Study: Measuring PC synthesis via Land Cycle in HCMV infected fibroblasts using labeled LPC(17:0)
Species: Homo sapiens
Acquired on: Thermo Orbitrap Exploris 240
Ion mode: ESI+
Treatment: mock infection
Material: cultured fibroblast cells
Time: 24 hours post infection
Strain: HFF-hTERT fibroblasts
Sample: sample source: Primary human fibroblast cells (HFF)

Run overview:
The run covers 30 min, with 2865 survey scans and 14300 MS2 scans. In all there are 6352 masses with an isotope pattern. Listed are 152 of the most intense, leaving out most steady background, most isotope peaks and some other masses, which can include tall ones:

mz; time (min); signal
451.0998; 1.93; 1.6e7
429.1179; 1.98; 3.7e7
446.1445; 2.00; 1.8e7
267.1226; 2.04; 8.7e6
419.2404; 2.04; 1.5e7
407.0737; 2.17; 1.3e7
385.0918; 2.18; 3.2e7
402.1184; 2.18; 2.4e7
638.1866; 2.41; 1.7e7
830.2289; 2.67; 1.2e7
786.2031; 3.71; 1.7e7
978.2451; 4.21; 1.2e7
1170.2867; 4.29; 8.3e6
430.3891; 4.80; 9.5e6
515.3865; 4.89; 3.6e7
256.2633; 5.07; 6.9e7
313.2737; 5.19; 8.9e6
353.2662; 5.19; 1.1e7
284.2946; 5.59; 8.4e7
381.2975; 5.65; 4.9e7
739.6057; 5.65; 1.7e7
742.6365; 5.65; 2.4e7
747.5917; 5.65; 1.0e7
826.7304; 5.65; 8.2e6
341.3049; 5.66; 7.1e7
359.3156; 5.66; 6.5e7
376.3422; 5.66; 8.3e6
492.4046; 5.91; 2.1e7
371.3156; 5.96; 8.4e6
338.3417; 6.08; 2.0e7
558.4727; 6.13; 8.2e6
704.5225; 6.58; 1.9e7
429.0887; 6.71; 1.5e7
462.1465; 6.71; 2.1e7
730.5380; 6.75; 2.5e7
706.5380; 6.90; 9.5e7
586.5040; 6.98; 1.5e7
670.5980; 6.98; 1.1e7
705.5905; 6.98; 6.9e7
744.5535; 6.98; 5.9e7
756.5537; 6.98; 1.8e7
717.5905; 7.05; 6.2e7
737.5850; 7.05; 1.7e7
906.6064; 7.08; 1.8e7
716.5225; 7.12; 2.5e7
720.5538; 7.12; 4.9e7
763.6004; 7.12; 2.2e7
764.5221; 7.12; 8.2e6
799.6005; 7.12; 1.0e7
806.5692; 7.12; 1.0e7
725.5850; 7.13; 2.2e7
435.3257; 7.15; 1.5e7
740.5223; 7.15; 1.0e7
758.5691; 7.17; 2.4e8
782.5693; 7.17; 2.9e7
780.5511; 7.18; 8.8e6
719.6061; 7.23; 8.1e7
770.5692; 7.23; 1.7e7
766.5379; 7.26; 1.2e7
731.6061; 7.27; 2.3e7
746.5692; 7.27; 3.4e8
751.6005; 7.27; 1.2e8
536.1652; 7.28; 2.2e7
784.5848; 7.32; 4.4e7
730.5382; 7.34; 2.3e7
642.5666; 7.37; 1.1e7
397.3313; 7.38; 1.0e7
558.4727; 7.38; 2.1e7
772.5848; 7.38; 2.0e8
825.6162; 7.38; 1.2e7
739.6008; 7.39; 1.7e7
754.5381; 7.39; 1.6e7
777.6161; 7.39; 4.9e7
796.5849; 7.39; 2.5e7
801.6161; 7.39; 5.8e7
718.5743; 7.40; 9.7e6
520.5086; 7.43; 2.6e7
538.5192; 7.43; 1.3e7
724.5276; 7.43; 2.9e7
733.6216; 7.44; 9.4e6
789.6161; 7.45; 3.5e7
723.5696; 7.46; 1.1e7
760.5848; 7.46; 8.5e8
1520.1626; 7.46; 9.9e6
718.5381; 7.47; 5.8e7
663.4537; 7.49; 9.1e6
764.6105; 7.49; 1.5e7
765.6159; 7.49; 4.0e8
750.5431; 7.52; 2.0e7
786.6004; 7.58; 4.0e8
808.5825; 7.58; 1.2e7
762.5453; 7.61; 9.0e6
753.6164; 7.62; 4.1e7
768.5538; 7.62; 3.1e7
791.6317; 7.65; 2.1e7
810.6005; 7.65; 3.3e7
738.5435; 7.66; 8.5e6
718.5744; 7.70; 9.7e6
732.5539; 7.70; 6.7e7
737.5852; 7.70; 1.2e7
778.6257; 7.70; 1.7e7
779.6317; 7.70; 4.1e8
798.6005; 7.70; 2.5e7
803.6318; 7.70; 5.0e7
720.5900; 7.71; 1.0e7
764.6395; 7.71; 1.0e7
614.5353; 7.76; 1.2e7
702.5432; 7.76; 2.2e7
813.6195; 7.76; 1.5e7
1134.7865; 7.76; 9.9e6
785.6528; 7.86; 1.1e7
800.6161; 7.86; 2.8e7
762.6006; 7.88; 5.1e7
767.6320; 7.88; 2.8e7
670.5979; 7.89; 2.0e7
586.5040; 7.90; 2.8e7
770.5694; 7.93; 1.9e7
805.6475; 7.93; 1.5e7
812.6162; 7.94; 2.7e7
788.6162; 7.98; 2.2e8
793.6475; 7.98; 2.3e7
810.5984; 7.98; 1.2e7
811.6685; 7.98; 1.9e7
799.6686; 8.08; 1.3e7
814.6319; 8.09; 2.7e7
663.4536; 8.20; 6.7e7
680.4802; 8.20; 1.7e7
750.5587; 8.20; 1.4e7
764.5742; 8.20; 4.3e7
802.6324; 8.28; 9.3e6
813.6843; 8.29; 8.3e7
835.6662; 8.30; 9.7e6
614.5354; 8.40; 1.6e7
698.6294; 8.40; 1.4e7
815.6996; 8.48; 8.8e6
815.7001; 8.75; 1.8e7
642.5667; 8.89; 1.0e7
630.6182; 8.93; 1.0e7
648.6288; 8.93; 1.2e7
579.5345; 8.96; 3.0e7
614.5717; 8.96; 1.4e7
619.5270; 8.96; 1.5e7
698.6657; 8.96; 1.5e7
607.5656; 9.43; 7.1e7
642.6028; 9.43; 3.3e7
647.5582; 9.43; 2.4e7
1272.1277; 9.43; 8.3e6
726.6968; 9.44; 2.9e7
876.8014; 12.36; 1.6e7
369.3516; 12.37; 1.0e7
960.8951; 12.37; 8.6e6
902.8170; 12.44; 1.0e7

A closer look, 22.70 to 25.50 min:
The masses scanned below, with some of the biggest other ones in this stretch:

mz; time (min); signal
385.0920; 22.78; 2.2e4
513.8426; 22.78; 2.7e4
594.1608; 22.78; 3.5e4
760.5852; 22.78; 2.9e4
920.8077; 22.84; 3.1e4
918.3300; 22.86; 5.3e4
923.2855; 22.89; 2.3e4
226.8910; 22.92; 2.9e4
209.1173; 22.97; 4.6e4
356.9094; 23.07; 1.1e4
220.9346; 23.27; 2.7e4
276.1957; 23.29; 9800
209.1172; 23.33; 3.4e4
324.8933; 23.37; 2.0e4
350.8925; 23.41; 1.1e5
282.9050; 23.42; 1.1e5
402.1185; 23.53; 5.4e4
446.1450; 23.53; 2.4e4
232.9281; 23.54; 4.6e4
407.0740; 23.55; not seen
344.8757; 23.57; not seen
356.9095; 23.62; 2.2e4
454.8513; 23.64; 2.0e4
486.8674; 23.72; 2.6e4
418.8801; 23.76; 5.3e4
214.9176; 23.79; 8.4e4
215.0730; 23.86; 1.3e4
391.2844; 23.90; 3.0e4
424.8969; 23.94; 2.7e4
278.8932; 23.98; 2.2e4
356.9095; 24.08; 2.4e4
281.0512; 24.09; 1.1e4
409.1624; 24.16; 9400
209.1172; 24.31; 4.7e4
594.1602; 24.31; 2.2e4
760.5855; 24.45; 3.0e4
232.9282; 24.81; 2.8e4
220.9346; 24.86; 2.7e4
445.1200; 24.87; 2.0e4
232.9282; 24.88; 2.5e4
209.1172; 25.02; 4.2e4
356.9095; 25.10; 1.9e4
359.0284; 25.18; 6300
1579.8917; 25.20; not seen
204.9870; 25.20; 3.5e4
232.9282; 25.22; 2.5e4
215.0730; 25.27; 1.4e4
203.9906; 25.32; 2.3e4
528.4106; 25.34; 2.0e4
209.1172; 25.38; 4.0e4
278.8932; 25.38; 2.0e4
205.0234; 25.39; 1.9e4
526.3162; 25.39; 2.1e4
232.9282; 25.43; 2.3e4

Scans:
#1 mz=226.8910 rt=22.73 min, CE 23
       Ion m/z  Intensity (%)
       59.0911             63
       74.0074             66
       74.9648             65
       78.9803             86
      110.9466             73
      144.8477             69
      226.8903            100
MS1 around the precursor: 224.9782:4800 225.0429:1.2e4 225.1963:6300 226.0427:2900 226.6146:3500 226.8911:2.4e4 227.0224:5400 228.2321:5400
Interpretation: Likely inorganic or metal-containing ion.

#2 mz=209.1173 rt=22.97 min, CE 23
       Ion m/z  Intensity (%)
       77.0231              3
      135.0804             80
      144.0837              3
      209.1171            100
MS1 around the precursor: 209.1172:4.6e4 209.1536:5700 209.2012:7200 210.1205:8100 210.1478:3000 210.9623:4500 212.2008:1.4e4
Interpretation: Composition C12H17O3+; not identified further.

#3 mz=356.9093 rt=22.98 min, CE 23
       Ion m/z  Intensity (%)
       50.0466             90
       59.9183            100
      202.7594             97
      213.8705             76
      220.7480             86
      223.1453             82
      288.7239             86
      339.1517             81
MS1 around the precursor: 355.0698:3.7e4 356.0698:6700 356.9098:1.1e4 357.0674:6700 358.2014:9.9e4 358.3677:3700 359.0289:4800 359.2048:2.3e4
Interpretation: Likely inorganic or metal-containing ion.

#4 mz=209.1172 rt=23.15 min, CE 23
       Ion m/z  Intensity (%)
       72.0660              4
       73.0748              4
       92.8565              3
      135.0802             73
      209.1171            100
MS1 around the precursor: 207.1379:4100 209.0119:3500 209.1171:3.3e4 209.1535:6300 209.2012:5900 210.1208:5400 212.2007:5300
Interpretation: Composition C12H17O3+; not identified further.

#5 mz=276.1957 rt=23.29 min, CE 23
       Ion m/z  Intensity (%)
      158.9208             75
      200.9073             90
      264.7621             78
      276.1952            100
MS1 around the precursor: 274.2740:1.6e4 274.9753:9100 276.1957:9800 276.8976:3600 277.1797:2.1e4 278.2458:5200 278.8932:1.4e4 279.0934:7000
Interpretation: Ion formula probably C17H26NO2+. Some main peaks are unassigned, so the spectrum may be mixed.

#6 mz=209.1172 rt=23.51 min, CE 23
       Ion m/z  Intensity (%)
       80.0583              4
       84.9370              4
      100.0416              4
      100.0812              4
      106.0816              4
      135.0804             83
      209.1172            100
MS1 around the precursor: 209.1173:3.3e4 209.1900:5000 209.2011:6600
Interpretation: Composition C12H17O3+; not identified further.

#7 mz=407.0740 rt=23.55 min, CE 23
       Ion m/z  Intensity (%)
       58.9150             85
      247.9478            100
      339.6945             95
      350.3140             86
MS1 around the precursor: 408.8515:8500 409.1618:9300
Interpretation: Likely inorganic or metal-containing ion.

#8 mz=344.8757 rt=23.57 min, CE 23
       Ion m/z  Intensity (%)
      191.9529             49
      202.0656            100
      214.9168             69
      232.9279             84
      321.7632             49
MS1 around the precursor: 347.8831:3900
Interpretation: Likely inorganic or metal-containing ion.

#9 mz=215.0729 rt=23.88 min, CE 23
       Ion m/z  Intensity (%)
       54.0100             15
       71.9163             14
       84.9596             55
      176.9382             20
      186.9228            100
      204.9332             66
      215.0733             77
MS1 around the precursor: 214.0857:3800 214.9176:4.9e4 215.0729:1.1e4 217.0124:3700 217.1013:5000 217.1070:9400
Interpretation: Likely inorganic or metal-containing ion. A better scan would help confirm this. The spectrum may be mixed.

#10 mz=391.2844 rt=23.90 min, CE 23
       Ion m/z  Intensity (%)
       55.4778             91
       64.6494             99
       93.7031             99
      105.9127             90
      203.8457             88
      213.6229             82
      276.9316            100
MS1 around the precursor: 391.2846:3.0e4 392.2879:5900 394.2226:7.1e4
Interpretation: Ion formula probably C24H39O4+. Some main peaks are unassigned, so the spectrum may be mixed.

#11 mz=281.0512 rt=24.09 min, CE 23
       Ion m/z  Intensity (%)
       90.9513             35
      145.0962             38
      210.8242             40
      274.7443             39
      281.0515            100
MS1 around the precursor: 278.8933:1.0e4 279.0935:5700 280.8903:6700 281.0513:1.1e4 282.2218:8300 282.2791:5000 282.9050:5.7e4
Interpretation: Likely inorganic or metal-containing ion.

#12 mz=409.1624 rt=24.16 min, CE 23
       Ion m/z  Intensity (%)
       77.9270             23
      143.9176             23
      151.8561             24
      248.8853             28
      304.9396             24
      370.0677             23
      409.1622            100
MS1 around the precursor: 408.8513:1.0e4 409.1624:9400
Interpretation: Ion formula probably C22H26NaO6+. This ion alone may not settle the call. Some main peaks are unassigned, so the spectrum may be mixed. The spectrum may be mixed.

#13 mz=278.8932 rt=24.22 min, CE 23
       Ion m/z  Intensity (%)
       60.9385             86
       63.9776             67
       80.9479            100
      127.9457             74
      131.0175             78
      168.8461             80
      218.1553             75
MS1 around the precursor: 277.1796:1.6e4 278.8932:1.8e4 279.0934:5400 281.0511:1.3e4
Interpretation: Likely inorganic or metal-containing ion.

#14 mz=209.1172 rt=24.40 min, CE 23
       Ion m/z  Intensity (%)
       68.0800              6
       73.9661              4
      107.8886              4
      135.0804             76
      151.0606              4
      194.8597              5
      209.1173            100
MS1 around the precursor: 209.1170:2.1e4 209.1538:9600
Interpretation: Composition C12H17O3+; not identified further.

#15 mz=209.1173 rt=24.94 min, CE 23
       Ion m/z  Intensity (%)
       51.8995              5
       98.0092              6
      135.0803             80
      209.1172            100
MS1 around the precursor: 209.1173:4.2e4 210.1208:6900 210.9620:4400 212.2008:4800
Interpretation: Composition C12H17O3+; not identified further.

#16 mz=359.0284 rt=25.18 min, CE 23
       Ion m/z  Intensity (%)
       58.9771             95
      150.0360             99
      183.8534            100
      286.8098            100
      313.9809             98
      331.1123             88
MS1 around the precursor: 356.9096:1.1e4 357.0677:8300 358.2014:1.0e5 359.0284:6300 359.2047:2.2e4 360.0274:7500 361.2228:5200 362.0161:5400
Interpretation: Likely inorganic or metal-containing ion. The spectrum may be mixed.

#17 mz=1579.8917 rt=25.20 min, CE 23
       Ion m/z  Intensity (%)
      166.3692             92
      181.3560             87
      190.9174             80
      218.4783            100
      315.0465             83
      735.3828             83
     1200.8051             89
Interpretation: Ion formula probably C84H132NaO26+. Some main peaks are unassigned, so the spectrum may be mixed.

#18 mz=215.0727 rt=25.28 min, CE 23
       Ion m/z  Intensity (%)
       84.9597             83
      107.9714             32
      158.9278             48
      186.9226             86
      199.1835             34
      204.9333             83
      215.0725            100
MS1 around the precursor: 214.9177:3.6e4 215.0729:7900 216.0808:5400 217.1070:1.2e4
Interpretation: Likely inorganic or metal-containing ion. The spectrum may be mixed.

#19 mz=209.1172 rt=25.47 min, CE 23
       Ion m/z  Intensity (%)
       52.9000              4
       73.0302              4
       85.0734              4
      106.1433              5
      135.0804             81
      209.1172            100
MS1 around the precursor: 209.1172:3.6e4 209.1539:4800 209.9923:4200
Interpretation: Composition C12H17O3+; not identified further.

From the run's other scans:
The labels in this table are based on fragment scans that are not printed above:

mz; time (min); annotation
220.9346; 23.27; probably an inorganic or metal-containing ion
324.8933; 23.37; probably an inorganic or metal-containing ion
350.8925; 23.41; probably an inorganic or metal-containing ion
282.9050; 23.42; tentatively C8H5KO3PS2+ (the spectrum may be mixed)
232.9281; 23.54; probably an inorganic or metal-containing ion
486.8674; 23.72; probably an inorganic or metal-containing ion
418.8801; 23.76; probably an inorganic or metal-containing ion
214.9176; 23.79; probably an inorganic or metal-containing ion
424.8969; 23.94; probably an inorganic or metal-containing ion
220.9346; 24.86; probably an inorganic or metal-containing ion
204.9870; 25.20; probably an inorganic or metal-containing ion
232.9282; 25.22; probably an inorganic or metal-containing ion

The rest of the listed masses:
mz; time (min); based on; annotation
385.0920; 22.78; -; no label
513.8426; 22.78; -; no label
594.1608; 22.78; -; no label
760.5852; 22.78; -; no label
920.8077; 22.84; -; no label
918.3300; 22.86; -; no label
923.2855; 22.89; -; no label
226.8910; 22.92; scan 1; probably an inorganic or metal-containing ion
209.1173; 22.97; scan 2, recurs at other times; C12H17O3+ (perhaps background, or a peak's tail)
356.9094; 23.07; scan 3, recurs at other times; probably an inorganic or metal-containing ion (perhaps background, or a peak's tail)
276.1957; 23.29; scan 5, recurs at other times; tentatively C17H26NO2+ (the spectrum may be mixed) (perhaps background, or a peak's tail)
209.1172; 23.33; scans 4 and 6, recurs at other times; C12H17O3+ (perhaps background, or a peak's tail)
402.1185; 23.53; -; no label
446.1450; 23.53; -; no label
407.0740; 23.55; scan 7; probably an inorganic or metal-containing ion (not in the survey scan, so doubtful)
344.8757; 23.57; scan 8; probably an inorganic or metal-containing ion (not in the survey scan, so doubtful)
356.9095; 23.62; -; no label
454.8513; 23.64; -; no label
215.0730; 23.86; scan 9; probably an inorganic or metal-containing ion
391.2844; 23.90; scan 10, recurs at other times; tentatively C24H39O4+ (the spectrum may be mixed) (perhaps background, or a peak's tail)
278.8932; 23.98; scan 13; probably an inorganic or metal-containing ion
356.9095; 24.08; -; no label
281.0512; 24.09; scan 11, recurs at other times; probably an inorganic or metal-containing ion (perhaps background, or a peak's tail)
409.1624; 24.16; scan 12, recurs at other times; tentatively C22H26NaO6+ (the spectrum may be mixed) (perhaps background, or a peak's tail)
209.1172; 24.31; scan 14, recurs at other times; C12H17O3+ (perhaps background, or a peak's tail)
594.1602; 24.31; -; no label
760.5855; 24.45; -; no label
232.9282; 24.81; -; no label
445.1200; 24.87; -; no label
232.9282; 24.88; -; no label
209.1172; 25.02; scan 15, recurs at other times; C12H17O3+ (perhaps background, or a peak's tail)
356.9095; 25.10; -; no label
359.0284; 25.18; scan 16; probably an inorganic or metal-containing ion
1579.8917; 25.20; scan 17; tentatively C84H132NaO26+ (the spectrum may be mixed) (not in the survey scan, so doubtful)
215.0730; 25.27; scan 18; probably an inorganic or metal-containing ion
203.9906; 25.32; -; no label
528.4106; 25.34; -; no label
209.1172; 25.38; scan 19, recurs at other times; C12H17O3+ (perhaps background, or a peak's tail)
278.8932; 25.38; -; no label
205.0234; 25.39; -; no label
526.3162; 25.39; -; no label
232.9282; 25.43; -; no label